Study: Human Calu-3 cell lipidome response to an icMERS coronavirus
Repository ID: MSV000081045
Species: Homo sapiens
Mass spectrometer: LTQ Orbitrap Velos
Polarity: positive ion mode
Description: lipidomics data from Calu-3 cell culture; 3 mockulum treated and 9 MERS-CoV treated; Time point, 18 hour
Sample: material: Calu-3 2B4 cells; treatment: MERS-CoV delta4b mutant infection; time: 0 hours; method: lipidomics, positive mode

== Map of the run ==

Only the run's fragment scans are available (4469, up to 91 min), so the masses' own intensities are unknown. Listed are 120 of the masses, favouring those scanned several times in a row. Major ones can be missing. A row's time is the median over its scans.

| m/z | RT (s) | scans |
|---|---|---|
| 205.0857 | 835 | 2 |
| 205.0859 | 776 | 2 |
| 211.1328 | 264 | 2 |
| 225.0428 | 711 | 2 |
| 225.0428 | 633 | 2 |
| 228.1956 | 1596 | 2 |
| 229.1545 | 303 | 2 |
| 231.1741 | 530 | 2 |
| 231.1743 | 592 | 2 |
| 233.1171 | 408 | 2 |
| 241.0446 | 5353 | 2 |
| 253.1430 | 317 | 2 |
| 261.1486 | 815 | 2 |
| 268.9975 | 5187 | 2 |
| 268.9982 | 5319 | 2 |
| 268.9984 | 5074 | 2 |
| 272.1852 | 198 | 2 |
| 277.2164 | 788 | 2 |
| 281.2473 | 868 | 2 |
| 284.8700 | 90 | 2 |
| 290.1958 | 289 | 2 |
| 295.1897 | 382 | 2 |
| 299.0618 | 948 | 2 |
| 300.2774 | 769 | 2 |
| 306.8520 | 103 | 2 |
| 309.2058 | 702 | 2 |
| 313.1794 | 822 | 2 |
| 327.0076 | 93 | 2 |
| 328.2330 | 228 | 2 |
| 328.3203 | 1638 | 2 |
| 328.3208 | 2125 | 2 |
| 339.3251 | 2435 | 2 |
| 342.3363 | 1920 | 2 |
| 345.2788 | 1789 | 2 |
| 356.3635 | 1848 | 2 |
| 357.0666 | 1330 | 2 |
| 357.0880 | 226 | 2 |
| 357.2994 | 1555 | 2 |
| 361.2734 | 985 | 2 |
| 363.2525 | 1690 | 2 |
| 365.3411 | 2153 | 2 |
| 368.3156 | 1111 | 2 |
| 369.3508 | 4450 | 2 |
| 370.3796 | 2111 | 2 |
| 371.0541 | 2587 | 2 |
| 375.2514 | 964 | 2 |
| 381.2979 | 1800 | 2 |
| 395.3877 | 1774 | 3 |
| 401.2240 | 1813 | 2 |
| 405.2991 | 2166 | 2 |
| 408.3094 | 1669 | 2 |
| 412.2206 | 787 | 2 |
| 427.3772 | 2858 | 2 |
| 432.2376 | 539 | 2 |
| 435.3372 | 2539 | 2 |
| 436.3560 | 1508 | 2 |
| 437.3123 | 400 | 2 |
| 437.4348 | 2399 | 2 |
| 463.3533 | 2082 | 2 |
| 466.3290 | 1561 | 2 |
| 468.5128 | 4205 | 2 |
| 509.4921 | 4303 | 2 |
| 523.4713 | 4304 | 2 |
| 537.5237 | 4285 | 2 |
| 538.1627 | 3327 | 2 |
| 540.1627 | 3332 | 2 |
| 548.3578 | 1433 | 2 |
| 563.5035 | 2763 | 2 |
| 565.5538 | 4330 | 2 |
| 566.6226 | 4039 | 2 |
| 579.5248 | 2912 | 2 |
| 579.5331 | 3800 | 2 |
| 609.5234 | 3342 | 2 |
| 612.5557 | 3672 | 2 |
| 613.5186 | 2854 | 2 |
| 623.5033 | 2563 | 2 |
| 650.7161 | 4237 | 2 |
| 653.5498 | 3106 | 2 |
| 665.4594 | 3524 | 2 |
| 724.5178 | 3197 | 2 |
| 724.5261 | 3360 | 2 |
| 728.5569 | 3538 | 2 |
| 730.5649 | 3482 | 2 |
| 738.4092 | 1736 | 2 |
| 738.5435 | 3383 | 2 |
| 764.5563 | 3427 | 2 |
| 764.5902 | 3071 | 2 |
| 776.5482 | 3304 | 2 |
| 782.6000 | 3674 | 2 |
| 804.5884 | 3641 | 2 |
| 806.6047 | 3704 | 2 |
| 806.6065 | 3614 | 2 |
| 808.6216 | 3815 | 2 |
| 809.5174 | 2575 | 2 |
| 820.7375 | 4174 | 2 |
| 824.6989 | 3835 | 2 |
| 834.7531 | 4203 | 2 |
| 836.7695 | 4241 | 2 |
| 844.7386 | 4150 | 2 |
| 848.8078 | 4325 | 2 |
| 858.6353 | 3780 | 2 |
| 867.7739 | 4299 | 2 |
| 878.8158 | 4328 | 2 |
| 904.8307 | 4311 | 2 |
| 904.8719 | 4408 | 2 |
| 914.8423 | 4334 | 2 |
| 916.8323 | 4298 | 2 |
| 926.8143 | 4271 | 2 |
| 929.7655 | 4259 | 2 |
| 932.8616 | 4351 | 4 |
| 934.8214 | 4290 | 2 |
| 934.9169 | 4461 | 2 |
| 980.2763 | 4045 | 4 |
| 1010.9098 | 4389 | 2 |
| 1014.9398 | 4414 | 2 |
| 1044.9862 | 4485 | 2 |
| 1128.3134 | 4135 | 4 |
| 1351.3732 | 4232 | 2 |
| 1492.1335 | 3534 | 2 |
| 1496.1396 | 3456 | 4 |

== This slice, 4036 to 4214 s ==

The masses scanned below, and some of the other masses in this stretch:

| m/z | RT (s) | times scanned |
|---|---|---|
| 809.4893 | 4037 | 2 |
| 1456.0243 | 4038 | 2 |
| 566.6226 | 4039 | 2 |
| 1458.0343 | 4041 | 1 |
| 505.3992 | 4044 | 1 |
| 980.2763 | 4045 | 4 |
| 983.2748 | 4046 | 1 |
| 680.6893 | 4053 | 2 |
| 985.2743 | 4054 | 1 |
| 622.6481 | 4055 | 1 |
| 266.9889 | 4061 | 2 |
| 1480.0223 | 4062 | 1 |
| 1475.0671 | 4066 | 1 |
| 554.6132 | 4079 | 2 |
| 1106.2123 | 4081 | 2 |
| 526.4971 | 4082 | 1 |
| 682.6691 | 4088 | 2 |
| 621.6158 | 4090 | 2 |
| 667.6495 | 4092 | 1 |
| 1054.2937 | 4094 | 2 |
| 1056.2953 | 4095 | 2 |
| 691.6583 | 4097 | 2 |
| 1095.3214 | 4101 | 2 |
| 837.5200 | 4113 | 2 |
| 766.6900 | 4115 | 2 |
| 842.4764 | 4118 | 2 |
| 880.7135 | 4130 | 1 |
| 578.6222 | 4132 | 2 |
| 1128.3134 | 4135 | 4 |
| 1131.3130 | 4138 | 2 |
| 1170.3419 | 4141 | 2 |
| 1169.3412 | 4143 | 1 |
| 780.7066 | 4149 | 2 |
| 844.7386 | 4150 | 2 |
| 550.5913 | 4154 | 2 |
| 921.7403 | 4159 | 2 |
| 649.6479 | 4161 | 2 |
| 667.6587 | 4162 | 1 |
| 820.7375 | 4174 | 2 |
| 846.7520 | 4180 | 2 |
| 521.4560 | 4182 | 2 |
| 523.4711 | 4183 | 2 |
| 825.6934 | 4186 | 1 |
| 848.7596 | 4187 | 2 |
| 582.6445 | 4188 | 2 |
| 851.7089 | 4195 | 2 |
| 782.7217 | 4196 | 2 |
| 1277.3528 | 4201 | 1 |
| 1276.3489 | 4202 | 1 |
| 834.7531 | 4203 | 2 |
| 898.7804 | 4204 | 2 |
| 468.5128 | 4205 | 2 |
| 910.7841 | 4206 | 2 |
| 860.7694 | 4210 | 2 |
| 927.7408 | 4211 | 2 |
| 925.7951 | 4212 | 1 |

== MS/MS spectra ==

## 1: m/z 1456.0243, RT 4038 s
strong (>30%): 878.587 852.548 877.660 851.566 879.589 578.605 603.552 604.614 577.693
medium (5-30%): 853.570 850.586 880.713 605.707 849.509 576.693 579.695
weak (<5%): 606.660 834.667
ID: Ion formula probably C81H149O17P2+. This ion alone may not settle the call. Some main peaks are unassigned, so the spectrum may be mixed.

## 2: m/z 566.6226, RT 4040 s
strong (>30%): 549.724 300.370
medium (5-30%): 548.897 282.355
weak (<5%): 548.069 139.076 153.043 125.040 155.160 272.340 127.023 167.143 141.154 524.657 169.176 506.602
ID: Ion formula probably C38H80NO+. This scan alone may not settle the call. Some main peaks are unassigned, so the spectrum may be mixed.

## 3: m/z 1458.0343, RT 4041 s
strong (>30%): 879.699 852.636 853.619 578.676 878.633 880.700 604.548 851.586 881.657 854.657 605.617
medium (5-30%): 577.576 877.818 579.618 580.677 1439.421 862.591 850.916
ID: Ion formula probably C81H151O17P2+. This ion alone may not settle the call. Some main peaks are unassigned, so the spectrum may be mixed.

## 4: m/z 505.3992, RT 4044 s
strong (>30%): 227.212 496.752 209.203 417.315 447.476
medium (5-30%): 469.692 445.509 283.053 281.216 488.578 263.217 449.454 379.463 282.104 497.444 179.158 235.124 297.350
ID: Ion formula probably C30H53N2O4+. This scan alone may not settle the call.

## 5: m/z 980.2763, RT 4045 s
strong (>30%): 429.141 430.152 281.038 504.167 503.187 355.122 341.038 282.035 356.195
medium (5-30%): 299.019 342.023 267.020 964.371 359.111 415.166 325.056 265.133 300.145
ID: Reads as siloxane background ion. This scan alone may not settle the call. Confidence 0.93.

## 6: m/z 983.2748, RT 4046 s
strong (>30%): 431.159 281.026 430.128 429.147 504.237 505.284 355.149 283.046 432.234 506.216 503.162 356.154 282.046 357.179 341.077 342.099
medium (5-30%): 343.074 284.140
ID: Reads as siloxane background ion. This scan alone may not settle the call. Confidence 0.93.

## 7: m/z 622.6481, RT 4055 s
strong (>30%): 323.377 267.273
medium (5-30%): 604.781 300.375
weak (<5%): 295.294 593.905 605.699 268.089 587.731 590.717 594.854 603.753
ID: Ion formula probably C41H84NO2+. This scan alone may not settle the call. Some main peaks are unassigned, so the spectrum may be mixed.

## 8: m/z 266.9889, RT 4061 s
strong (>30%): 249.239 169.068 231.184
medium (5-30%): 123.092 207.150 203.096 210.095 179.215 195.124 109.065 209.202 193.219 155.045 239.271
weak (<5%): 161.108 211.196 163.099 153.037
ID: Reads as inorganic or metal-containing ion. This scan alone may not settle the call. Confidence 0.78.

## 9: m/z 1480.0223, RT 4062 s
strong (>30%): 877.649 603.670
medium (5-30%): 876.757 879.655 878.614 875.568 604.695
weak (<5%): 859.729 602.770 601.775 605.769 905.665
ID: Ion formula probably C81H150NaO17P2+. This scan alone may not settle the call. Some main peaks are unassigned, so the spectrum may be mixed.

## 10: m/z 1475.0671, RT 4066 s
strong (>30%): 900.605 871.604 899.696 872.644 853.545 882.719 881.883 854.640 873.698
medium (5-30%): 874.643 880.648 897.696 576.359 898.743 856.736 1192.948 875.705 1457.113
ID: Ion formula probably C81H154NO17P2+. Some main peaks are unassigned, so the spectrum may be mixed.

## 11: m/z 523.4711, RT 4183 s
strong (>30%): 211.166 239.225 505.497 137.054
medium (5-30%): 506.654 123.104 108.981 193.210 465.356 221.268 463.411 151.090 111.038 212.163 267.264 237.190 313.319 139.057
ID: Ion formula C33H63O4+; adduct and structure open. This scan alone may not settle the call.

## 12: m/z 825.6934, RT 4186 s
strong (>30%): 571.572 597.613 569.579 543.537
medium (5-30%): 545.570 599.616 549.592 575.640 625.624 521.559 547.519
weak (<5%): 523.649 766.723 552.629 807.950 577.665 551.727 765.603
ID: Ion formula C51H94NaO6+; adduct and structure open. This scan alone may not settle the call.

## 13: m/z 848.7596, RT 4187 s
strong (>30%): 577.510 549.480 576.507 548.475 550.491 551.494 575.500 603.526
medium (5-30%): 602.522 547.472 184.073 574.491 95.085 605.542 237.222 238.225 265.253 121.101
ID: Ion formula probably C53H100NO6+. What was isolated is the M+2 isotope of that ion.

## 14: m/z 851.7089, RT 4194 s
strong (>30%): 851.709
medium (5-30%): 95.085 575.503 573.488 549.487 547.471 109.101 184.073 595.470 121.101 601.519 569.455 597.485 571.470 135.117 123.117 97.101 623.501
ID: By mass alone: 135.117 C10H15+, 123.117 C9H15+, 121.101 C9H13+, 109.101 C8H13+, 97.101 C7H13+, 95.085 C7H11+. No confident formula. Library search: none.

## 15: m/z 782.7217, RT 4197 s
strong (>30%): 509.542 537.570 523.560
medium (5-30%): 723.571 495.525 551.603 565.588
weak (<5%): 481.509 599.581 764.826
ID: Ion formula probably C48H96NO6+.

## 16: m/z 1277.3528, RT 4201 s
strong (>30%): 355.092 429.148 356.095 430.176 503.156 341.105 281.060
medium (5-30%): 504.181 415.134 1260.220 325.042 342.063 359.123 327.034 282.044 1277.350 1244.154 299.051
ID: Reads as siloxane background ion. This scan alone may not settle the call. Confidence 0.93.

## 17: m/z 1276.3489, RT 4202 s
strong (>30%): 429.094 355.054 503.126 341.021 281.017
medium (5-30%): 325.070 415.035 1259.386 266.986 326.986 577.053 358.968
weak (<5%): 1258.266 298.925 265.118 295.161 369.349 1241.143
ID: Reads as siloxane background ion. This scan alone may not settle the call. Confidence 0.93.

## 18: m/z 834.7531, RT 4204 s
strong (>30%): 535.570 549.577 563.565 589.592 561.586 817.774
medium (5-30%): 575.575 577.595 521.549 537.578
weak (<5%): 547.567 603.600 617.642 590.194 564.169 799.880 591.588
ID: Ion formula probably C52H100NO6+. Confidence 0.66.
Peak formulas, by exact mass:
575.575: C39H75O2+
589.592: C40H77O2+

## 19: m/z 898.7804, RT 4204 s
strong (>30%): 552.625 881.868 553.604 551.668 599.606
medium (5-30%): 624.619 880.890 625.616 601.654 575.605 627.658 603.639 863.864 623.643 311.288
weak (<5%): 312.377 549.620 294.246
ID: Ion formula probably C57H104NO6+. This scan alone may not settle the call.

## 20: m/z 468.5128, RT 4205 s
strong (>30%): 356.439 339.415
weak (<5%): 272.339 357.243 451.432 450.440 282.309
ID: Ion formula C31H66NO+; adduct and structure open. This scan alone may not settle the call.

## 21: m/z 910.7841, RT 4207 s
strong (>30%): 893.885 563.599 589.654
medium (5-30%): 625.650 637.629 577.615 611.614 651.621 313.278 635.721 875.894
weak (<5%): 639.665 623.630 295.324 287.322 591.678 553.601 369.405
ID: Ion formula probably C58H104NO6+. This scan alone may not settle the call. Confidence 0.72.
Peak formulas, by exact mass:
611.614: C43H79O+
625.650: C41H85O3+
637.629: C45H81O+
639.665: C42H87O3+

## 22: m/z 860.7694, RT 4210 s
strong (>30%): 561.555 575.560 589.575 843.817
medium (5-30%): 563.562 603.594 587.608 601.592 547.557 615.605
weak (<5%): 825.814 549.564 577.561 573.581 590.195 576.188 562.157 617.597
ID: Ion formula probably C54H102NO6+.

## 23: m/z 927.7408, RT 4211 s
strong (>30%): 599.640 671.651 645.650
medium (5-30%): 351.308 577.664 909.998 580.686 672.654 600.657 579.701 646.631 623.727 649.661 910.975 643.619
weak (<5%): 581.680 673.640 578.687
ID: Ion formula C59H100NaO6+; adduct and structure open. Confidence 0.96. Class: Glycerolipids. This scan alone may not settle the call.
Peak formulas, by exact mass:
577.664: C41H85+
643.619: C47H79+
645.650: C42H86NaO2+
671.651: C49H83+

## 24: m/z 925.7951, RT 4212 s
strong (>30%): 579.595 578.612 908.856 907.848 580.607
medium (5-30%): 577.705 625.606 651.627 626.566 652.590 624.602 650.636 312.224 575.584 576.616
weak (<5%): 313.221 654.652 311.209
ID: Ion formula probably C58H105N2O6+. This ion alone may not settle the call.

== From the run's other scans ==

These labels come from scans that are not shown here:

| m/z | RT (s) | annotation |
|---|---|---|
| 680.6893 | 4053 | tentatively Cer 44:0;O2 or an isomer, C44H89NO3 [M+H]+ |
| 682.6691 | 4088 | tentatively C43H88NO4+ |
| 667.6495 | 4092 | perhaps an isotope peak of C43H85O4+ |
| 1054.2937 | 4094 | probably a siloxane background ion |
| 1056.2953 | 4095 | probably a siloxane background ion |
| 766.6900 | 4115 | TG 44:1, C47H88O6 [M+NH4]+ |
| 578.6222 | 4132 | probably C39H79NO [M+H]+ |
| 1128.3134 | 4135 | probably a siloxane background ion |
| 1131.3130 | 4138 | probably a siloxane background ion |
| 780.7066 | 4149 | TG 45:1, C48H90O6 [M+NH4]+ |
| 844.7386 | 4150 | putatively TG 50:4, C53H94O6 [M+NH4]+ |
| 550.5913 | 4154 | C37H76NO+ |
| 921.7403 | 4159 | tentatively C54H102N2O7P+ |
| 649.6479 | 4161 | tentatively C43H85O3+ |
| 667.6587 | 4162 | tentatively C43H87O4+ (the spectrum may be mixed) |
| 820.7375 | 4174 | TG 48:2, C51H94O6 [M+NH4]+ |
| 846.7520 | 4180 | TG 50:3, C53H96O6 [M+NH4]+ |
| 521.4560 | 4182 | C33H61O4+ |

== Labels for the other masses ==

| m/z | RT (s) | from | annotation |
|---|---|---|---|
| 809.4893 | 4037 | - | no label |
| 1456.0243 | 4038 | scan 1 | tentatively C81H149O17P2+ (the spectrum may be mixed) |
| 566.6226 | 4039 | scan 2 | tentatively C38H80NO+ (the spectrum may be mixed) |
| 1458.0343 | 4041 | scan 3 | tentatively C81H151O17P2+ (the spectrum may be mixed) |
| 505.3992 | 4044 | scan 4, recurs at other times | tentatively C30H53N2O4+ (perhaps background, or a peak's tail) |
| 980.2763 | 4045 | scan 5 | probably a siloxane background ion |
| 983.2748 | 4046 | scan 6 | probably a siloxane background ion |
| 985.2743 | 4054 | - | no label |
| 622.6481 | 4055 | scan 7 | tentatively C41H84NO2+ (the spectrum may be mixed) |
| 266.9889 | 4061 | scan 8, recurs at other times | probably an inorganic or metal-containing ion (perhaps background, or a peak's tail) |
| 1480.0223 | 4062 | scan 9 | tentatively C81H150NaO17P2+ (the spectrum may be mixed) |
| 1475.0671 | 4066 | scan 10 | tentatively C81H154NO17P2+ (the spectrum may be mixed) |
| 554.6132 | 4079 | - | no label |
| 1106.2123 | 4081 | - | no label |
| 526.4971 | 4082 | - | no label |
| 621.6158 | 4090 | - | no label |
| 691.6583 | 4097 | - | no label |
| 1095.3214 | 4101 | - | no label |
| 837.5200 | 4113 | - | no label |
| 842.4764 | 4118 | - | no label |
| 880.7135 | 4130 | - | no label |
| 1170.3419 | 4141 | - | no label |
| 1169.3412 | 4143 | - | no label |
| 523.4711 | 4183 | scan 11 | probably C33H63O4+ |
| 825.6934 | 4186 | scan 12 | probably C51H94NaO6+ |
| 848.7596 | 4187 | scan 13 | perhaps an isotope peak of C53H100NO6+ |
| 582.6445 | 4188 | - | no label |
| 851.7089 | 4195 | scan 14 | no label |
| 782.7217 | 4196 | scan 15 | tentatively C48H96NO6+ |
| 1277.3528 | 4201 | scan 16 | probably a siloxane background ion |
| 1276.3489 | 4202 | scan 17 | probably a siloxane background ion |
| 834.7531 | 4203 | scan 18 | tentatively C52H100NO6+ |
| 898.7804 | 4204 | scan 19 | tentatively C57H104NO6+ |
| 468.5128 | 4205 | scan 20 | probably C31H66NO+ |
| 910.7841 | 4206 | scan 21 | tentatively C58H104NO6+ |
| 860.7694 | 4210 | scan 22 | tentatively C54H102NO6+ |
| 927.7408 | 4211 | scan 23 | probably C59H100NaO6+ |
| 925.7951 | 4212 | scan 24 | tentatively C58H105N2O6+ |